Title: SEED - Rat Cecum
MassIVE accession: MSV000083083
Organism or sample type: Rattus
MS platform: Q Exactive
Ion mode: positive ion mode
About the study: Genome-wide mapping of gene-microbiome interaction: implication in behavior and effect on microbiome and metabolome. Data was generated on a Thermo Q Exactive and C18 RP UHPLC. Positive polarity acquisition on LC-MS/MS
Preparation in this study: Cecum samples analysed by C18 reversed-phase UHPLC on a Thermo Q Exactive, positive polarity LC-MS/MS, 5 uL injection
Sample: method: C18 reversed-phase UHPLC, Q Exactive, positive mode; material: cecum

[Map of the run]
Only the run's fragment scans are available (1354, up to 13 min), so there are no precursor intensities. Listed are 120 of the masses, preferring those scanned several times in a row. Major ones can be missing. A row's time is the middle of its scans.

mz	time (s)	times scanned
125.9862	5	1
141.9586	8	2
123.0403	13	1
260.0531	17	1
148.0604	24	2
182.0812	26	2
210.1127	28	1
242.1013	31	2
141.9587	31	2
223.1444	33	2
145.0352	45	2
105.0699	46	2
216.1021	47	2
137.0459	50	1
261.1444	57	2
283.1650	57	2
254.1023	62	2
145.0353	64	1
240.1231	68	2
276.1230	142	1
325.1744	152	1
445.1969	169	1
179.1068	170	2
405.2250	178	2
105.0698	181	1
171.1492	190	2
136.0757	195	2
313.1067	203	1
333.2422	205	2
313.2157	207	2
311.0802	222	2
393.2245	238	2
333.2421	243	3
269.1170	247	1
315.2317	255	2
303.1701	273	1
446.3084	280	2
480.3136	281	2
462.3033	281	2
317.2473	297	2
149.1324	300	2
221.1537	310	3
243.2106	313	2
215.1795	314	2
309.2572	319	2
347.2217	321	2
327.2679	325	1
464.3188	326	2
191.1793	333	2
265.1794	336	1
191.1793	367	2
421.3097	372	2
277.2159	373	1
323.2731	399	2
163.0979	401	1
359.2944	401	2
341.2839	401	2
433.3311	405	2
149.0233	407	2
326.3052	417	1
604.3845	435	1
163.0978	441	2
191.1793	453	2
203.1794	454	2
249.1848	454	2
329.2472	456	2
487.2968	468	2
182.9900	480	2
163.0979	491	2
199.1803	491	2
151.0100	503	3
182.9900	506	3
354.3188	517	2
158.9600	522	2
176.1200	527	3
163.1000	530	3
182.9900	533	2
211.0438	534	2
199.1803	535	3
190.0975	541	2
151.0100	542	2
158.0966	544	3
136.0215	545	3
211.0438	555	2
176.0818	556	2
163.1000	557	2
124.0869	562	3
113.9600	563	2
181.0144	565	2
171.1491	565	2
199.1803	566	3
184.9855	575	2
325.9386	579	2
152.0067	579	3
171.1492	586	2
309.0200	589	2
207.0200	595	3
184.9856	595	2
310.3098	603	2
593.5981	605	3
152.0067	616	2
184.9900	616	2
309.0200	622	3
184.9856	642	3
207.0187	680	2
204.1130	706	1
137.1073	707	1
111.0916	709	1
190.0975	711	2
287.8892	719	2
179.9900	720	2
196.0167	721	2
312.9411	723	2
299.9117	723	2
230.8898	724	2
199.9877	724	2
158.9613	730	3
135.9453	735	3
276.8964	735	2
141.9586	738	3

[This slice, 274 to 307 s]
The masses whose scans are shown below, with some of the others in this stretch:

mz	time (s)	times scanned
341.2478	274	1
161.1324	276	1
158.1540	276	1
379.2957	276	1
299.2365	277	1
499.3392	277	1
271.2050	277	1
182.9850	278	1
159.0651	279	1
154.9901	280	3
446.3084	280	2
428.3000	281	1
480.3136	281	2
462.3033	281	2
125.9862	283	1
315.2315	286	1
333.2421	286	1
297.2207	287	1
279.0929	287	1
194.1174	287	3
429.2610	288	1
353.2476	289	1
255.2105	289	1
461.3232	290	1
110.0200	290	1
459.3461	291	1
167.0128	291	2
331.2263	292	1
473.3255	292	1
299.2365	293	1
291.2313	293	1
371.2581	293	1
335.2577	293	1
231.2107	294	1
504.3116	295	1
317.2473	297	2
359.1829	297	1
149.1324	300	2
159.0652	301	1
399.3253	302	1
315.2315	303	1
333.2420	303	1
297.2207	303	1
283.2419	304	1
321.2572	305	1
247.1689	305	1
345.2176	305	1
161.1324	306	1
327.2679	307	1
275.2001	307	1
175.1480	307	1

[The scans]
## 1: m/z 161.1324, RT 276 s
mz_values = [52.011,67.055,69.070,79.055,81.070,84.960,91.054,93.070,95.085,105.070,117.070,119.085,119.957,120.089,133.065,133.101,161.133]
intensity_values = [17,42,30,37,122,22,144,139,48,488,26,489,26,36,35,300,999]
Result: Ion formula C12H17+; adduct and structure open. May be an in-source fragment.
Fragment ions:
  67.055: C5H7+ (C7H10 lost)
  69.070: C5H9+ (C7H8 lost)
  79.055: C6H7+ (C6H10 lost)
  81.070: C6H9+ (C6H8 lost)
  91.054: C7H7+ (C5H10 lost)
  93.070: C7H9+ (C5H8 lost)
  95.085: C7H11+ (C5H6 lost)
  105.070: C8H9+ (C4H8 lost)
  117.070: C9H9+ (C3H8 lost)
  119.085: C9H11+ (C3H6 lost)
  133.101: C10H13+ (C2H4 lost)
  161.133: C12H17+ precursor

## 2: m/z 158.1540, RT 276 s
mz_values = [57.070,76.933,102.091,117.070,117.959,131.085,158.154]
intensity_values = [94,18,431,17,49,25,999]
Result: Likely formula C9H19NO ([M+H]+, ion C9H20NO+).
Fragment ions:
  57.070: C4H9+
  102.091: C5H12NO+ (C4H8 lost)
  158.154: C9H20NO+ precursor

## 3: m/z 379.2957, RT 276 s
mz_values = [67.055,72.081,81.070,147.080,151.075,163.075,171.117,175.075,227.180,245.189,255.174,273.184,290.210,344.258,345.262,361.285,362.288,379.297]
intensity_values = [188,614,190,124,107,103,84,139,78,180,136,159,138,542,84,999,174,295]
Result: Likely formula C22H38N2O3 ([M+H]+, ion C22H39N2O3+).
Fragment ions:
  67.055: C5H7+
  72.081: C4H10N+
  81.070: C6H9+
  147.080: C10H11O+
  151.075: C9H11O2+
  163.075: C10H11O2+
  171.117: C13H15+
  175.075: C11H11O2+
  245.189: C17H25O+
  344.258: C22H34NO2+ (H2O + NH3 lost)
  361.285: C22H37N2O2+ (H2O lost)
  379.297: C22H39N2O3+ precursor

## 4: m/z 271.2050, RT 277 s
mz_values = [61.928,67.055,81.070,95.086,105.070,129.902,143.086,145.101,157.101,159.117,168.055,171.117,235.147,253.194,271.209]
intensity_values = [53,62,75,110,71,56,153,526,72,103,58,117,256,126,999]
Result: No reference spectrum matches. Formula: undetermined. Precursor loses H2O to 253.194. Low-mass fragments fit 171.117 C13H15+, 157.101 C12H13+, 145.101 C11H13+, 143.086 C11H11+, 105.070 C8H9+, 95.086 C7H11+, 81.070 C6H9+, 67.055 C5H7+.

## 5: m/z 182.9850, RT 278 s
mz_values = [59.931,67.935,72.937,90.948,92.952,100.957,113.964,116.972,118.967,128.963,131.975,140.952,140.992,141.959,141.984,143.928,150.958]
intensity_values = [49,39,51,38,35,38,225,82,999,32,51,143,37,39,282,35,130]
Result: Likely inorganic or metal-containing ion.

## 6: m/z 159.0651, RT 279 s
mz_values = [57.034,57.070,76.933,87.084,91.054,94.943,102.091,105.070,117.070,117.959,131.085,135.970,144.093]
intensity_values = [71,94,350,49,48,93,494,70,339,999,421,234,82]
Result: Likely inorganic or metal-containing ion. This scan alone may not settle the call.

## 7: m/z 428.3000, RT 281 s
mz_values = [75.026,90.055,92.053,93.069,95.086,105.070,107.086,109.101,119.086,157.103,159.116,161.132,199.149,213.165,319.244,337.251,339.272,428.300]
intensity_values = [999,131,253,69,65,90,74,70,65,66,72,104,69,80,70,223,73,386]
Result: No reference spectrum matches. Formula: undetermined. Low-mass fragments fit 161.132 C12H17+, 159.116 C12H15+, 119.086 C9H11+, 109.101 C8H13+, 107.086 C8H11+, 105.070 C8H9+, 95.086 C7H11+, 90.055 C3H8NO2+.

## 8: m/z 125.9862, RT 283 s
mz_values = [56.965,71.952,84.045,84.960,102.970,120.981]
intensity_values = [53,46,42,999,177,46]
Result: Reads as calcium adduct ion (CaC3H4NO2+).

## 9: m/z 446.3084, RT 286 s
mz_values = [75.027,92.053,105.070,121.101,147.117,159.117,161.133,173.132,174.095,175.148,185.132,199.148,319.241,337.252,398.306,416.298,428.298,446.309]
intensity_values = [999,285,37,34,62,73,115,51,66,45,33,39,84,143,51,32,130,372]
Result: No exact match. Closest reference: Met-bMCA, CSCCC(NC(=O)CCC(C)C1CCC2C3C(O)C(O)C4CC(O)CCC4(C)C3CCC12C)C(=O)O ([M+H-2H2O]+ 504.3142), shifted by -58.0055 (-C2H2O2). (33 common, 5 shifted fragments) That gives C27H44NO2S+. The formula is firmer than the structure.
Fragment ions:
  75.027: C3H7S+
  92.053: C3H10NS+
  105.070: C8H9+
  121.101: C9H13+
  147.117: C11H15+
  159.117: C12H15+
  161.133: C12H17+
  173.132: C13H17+
  174.095: C8H16NOS+
  175.148: C13H19+
  185.132: C14H17+
  199.148: C15H19+
  319.241: C24H31+
  337.252: C24H33O+
  398.306: C26H40NO2+ (CH4S lost)
  428.298: C27H42NOS+ (H2O lost)
  446.309: C27H44NO2S+ precursor

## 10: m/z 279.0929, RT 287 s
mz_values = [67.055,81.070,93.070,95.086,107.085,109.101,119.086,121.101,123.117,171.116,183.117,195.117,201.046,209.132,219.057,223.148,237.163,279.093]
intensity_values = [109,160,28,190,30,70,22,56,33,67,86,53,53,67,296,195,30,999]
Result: Ion formula C18H16OP+; adduct and structure open.

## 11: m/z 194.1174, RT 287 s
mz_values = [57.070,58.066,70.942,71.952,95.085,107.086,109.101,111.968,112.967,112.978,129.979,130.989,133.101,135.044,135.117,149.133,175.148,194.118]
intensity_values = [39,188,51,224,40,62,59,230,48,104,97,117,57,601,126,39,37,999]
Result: Likely formula C11H16NO2 ([M]+, ion C11H16NO2+).
Fragment ions:
  57.070: C4H9+
  58.066: C3H8N+
  95.085: C7H11+ (C4H5NO2 lost)
  107.086: C8H11+ (C3H5NO2 lost)
  109.101: C8H13+ (C3H3NO2 lost)
  133.101: C10H13+ (CH3NO2 lost)
  135.044: C8H7O2+ (C3H9N lost)
  135.117: C10H15+ (CHNO2 lost)
  194.118: C11H16NO2+ precursor
Candidates for C11H16NO2 [M]+, with the chance of each:
  (4-carboxyphenyl)methyl-trimethylazanium, C[N+](C)(C)Cc1ccc(C(=O)O)cc1: 0.48
  (3-carboxyphenyl)methyl-trimethylazanium, C[N+](C)(C)Cc1cccc(C(=O)O)c1: 0.03
  something else: 0.49

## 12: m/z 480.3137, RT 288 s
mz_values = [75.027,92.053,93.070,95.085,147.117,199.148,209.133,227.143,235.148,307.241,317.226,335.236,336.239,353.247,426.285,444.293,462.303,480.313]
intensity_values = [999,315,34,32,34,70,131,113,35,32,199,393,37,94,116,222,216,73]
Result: [M+H]+ of C27H45NO4S; a weak lead is CSCCNC(=O)CCC(C)C1CCC2C3C(=O)CC4CC(O)CCC4(C)C3CC(O)C12C or something close to it. Likely class: Steroids and steroid derivatives.
Fragment ions:
  75.027: C3H7S+
  92.053: C3H10NS+
  199.148: C15H19+
  209.133: C16H17+
  227.143: C16H19O+
  317.226: C24H29+
  335.236: C24H31O+
  353.247: C24H33O2+
  444.293: C27H42NO2S+ (2 H2O lost)
  462.303: C27H44NO3S+ (H2O lost)
  480.313: C27H46NO4S+ precursor
Candidates for C27H45NO4S [M+H]+, with the chance of each:
  CSCCNC(=O)CCC(C)C1CCC2C3C(=O)CC4CC(O)CCC4(C)C3CC(O)C12C: 0.32
  something else: 0.68

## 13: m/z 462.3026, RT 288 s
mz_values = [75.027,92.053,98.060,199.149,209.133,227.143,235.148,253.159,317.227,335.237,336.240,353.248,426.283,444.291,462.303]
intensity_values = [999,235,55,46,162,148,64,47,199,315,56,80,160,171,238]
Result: Comes out with scan 12, and the two masses fit one molecule, C27H45NO4S, as [M+H]+ there and [M+H-H2O]+ here. [M+H-H2O]+ of C27H45NO4S; best candidate, uncertain: CSCCNC(=O)CCC(C)C1CCC2C3C(=O)CC4CC(O)CCC4(C)C3CC(O)C12C.
Fragment ions:
  75.027: C3H7S+
  92.053: C3H10NS+
  98.060: C5H8NO+
  199.149: C15H19+
  209.133: C16H17+
  227.143: C16H19O+
  235.148: C18H19+
  253.159: C18H21O+
  317.227: C24H29+
  335.237: C24H31O+
  353.248: C24H33O2+
  426.283: C27H40NOS+ (2 H2O lost)
  462.303: C27H44NO3S+ precursor
Candidates for C27H45NO4S [M+H-H2O]+, with the chance of each:
  CSCCNC(=O)CCC(C)C1CCC2C3C(=O)CC4CC(O)CCC4(C)C3CC(O)C12C: 0.57
  something else: 0.43

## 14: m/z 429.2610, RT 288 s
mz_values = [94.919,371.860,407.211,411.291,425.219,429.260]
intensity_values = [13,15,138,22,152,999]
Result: Ion formula probably C24H38NaO5+. This scan alone may not settle the call.

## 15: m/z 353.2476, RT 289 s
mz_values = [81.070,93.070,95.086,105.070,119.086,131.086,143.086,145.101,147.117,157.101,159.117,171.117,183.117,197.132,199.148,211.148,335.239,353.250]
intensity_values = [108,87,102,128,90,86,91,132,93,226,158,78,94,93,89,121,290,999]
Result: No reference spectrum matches. Formula: undetermined. Low-mass fragments fit 171.117 C13H15+, 159.117 C12H15+, 157.101 C12H13+, 147.117 C11H15+, 145.101 C11H13+, 143.086 C11H11+, 131.086 C10H11+, 119.086 C9H11+, 105.070 C8H9+, 95.086 C7H11+, 93.070 C7H9+, 81.070 C6H9+.

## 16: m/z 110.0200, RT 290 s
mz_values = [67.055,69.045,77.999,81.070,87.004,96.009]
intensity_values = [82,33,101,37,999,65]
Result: Likely inorganic or metal-containing ion. This scan alone may not settle the call.

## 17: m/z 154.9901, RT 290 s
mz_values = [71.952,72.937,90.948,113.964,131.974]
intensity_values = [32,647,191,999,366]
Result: Likely inorganic or metal-containing ion.

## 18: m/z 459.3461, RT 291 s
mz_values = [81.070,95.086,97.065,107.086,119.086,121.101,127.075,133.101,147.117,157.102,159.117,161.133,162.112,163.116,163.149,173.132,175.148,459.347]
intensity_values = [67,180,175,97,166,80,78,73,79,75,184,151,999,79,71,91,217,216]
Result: Ion formula probably C29H47O4+.
Fragment ions:
  81.070: C6H9+
  95.086: C7H11+
  97.065: C6H9O+
  107.086: C8H11+
  119.086: C9H11+
  121.101: C9H13+
  127.075: C7H11O2+
  133.101: C10H13+
  147.117: C11H15+
  157.102: C12H13+
  159.117: C12H15+
  161.133: C12H17+
  163.149: C12H19+
  173.132: C13H17+
  175.148: C13H19+
  459.347: C29H47O4+ precursor

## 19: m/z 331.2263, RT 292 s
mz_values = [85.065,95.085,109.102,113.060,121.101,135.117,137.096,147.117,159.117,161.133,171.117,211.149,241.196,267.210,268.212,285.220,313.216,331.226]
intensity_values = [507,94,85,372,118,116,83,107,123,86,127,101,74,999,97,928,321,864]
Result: Likely formula C21H30O3 ([M+H]+, ion C21H31O3+).
Fragment ions:
  85.065: C5H9O+
  95.085: C7H11+
  109.102: C8H13+
  113.060: C6H9O2+
  121.101: C9H13+
  135.117: C10H15+
  137.096: C9H13O+
  147.117: C11H15+
  159.117: C12H15+
  161.133: C12H17+
  171.117: C13H15+
  241.196: C18H25+ (C3H6O3 lost)
  267.210: C20H27+ (CH2O2 + H2O lost)
  313.216: C21H29O2+ (H2O lost)
  331.226: C21H31O3+ precursor
Candidates for C21H30O3 [M+H]+, with the chance of each:
  4beta,5beta-Epoxypregnane-3,20-dione, CC(=O)C1CCC2C3CCC45OC4C(=O)CCC5(C)C3CCC12C: 0.30
  something else: 0.70

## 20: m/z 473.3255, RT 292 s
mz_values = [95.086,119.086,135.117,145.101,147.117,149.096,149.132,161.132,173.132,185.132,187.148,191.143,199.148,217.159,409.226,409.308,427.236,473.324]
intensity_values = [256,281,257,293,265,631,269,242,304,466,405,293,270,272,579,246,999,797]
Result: Likely formula C29H44O5 ([M+H]+, ion C29H45O5+). This scan alone may not settle the call.
Fragment ions:
  95.086: C7H11+
  119.086: C9H11+
  135.117: C10H15+
  145.101: C11H13+
  147.117: C11H15+
  149.096: C10H13O+
  149.132: C11H17+
  161.132: C12H17+
  173.132: C13H17+
  185.132: C14H17+
  187.148: C14H19+
  191.143: C13H19O+
  199.148: C15H19+
  217.159: C15H21O+
  473.324: C29H45O5+ precursor

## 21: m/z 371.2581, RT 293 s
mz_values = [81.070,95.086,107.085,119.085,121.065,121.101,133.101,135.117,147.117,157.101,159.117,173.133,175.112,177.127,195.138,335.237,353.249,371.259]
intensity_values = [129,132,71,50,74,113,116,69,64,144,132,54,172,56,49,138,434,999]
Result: Ion formula C24H35O3+; adduct and structure open. Likely class: Steroids and steroid derivatives.
Fragment ions:
  81.070: C6H9+
  95.086: C7H11+
  107.085: C8H11+
  119.085: C9H11+
  121.065: C8H9O+
  121.101: C9H13+
  133.101: C10H13+
  135.117: C10H15+
  147.117: C11H15+
  157.101: C12H13+
  159.117: C12H15+
  173.133: C13H17+
  175.112: C12H15O+
  177.127: C12H17O+
  195.138: C12H19O2+
  335.237: C24H31O+ (2 H2O lost)
  371.259: C24H35O3+ precursor
Candidates for C24H34O3 [M+H]+, with the chance of each:
  CC(CCC(=O)O)C1CCC2C3C(=O)C=C4C=CCCC4(C)C3CCC12C (in silico): 0.05
  3-Oxo-5beta-chola-7,9(11)-dien-24-oic Acid, CC(CCC(=O)O)C1CCC2C3=CCC4CC(=O)CCC4(C)C3=CCC21C: 0.05
  something else: 0.90

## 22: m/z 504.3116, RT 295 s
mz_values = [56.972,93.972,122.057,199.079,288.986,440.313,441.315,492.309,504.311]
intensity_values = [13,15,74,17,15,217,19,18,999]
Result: Ion formula probably C27H47NNaO4S+. This scan alone may not settle the call.
Fragment ions:
  93.972: C2HNNaS+
  122.057: C5H9NNaO+
  199.079: C10H15O2S+
  440.313: C26H43NNaO3+ (CH4OS lost)
  504.311: C27H47NNaO4S+ precursor

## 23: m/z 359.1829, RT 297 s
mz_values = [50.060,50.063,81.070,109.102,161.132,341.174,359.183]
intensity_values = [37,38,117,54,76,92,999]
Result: Ion formula probably C19H28NaO5+.
Fragment ions:
  81.070: C6H9+
  109.102: C8H13+
  161.132: C12H17+
  359.183: C19H28NaO5+ precursor

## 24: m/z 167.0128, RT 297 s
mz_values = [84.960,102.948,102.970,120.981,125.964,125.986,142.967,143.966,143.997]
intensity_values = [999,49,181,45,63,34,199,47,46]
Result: Likely inorganic or metal-containing ion.

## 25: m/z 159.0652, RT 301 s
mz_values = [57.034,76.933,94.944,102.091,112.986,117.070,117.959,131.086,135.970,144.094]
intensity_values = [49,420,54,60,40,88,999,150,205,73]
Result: Likely inorganic or metal-containing ion.

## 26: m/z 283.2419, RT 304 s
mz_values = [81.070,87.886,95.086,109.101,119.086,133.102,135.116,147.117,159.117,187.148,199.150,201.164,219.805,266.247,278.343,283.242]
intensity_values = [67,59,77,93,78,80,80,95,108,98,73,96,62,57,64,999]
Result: Ion formula probably C21H31+.
Fragment ions:
  81.070: C6H9+
  95.086: C7H11+
  109.101: C8H13+
  119.086: C9H11+
  133.102: C10H13+
  135.116: C10H15+
  147.117: C11H15+
  159.117: C12H15+
  187.148: C14H19+ (C7H12 lost)
  201.164: C15H21+ (C6H10 lost)
  283.242: C21H31+ precursor
Candidates, with the chance of each:
  C=CC1CCC2C3C(O)CC4CC(O)CCC4(C)C3CCC12C as [M+H-2H2O]+: 0.31
  3alpha-hydroxy-5alpha-pregnan-20-one, CC(=O)C1CCC2C3CCC4CC(O)CCC4(C)C3CCC12C as [M+H-2H2O]+: 0.11
  C=CC1CCC2C3CCC4CC(O)CCC4(C)C3CC(O)C12C as [M+H-2H2O]+: 0.10
  Allylestrenol, C=CCC1(O)CCC2C3CCC4=CCCCC4C3CCC21C as [M+H-H2O]+: 0.04
  something else: 0.44

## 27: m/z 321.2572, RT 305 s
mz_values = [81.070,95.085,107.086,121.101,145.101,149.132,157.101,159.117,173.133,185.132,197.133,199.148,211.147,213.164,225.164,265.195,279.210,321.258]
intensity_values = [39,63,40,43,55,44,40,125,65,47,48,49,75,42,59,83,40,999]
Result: Ion formula probably C24H33+. This scan alone may not settle the call.
Fragment ions:
  81.070: C6H9+
  95.085: C7H11+
  107.086: C8H11+
  121.101: C9H13+
  145.101: C11H13+
  149.132: C11H17+
  157.101: C12H13+
  159.117: C12H15+
  173.133: C13H17+
  185.132: C14H17+
  197.133: C15H17+
  199.148: C15H19+
  211.147: C16H19+
  213.164: C16H21+
  225.164: C17H21+ (C7H12 lost)
  265.195: C20H25+ (C4H8 lost)
  279.210: C21H27+ (C3H6 lost)
  321.258: C24H33+ precursor

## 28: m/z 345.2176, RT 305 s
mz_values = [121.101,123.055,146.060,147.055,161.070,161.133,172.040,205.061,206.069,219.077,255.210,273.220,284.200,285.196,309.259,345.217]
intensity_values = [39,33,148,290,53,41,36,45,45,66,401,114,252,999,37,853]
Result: Likely formula C20H28N2O3 ([M+H]+, ion C20H29N2O3+). This scan alone may not settle the call.
Fragment ions:
  146.060: C9H8NO+
  147.055: C8H7N2O+
  161.070: C9H9N2O+
  161.133: C12H17+
  205.061: C10H9N2O3+
  219.077: C11H11N2O3+
  255.210: C19H27+ (CH2N2O3 lost)
  273.220: C19H29O+ (CN2O2 lost)
  284.200: C19H26NO+ (CH3NO2 lost)
  285.196: C18H25N2O+ (C2H4O2 lost)
  345.217: C20H29N2O3+ precursor

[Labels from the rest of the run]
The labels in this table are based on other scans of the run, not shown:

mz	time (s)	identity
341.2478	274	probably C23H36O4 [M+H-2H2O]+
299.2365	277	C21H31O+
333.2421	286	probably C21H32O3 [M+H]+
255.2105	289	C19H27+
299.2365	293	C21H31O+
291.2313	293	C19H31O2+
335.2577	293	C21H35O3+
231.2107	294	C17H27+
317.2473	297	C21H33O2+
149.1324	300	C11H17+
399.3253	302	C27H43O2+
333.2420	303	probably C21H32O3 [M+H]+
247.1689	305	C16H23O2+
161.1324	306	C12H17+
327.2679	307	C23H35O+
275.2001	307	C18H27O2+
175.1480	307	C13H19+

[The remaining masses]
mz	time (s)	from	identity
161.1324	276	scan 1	C12H17+
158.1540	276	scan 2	probably C9H19NO [M+H]+
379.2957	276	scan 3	probably C22H38N2O3 [M+H]+
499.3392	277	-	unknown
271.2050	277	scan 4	unknown
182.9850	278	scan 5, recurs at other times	probably an inorganic or metal-containing ion (perhaps background, or a peak's tail)
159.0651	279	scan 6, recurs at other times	probably an inorganic or metal-containing ion (perhaps background, or a peak's tail)
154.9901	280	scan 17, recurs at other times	probably an inorganic or metal-containing ion (perhaps background, or a peak's tail)
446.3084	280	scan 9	C27H44NO2S+
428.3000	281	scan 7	unknown
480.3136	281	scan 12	tentatively CSCCNC(=O)CCC(C)C1CCC2C3C(=O)CC4CC(O)CCC4(C)C3CC(O)C12C or an isomer, C27H45NO4S [M+H]+
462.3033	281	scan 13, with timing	probably [M+H-H2O]+ of the molecule that gives 480.3136 (C27H45NO4S)
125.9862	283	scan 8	probably a calcium adduct ion
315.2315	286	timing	probably [M+H-H2O]+ of the molecule that gives 333.2421 (C21H32O3)
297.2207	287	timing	probably [M+H-2H2O]+ of the molecule that gives 333.2421 (C21H32O3)
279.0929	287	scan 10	probably C18H16OP+
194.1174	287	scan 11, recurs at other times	probably C11H16NO2 [M]+ (perhaps background, or a peak's tail)
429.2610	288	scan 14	tentatively C24H38NaO5+
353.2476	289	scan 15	unknown
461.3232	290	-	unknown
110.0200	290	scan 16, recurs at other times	probably an inorganic or metal-containing ion (perhaps background, or a peak's tail)
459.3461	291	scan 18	tentatively C29H47O4+
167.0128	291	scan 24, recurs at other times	probably an inorganic or metal-containing ion (perhaps background, or a peak's tail)
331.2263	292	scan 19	probably C21H30O3 [M+H]+
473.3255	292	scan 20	probably C29H44O5 [M+H]+
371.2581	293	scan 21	C24H35O3+
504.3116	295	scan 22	tentatively C27H47NNaO4S+
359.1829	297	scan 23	tentatively C19H28NaO5+
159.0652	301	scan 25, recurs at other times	probably an inorganic or metal-containing ion (perhaps background, or a peak's tail)
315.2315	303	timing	probably [M+H-H2O]+ of the molecule that gives 333.2420 (C21H32O3)
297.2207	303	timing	probably [M+H-2H2O]+ of the molecule that gives 333.2420 (C21H32O3)
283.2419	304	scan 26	tentatively C21H31+
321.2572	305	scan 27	tentatively C24H33+
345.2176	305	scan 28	probably C20H28N2O3 [M+H]+

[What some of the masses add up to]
- At 281 s, 2 masses probably come from one molecule, tentatively CSCCNC(=O)CCC(C)C1CCC2C3C(=O)CC4CC(O)CCC4(C)C3CC(O)C12C or an isomer (C27H45NO4S): 480.3136 [M+H]+ and 462.3033 [M+H-H2O]+.
- At 286 s, 3 masses probably come from one molecule, C21H32O3: 333.2421 [M+H]+, 315.2315 [M+H-H2O]+ and 297.2207 [M+H-2H2O]+.
- At 303 s, 3 masses probably come from one molecule, C21H32O3: 333.2420 [M+H]+, 315.2315 [M+H-H2O]+ and 297.2207 [M+H-2H2O]+.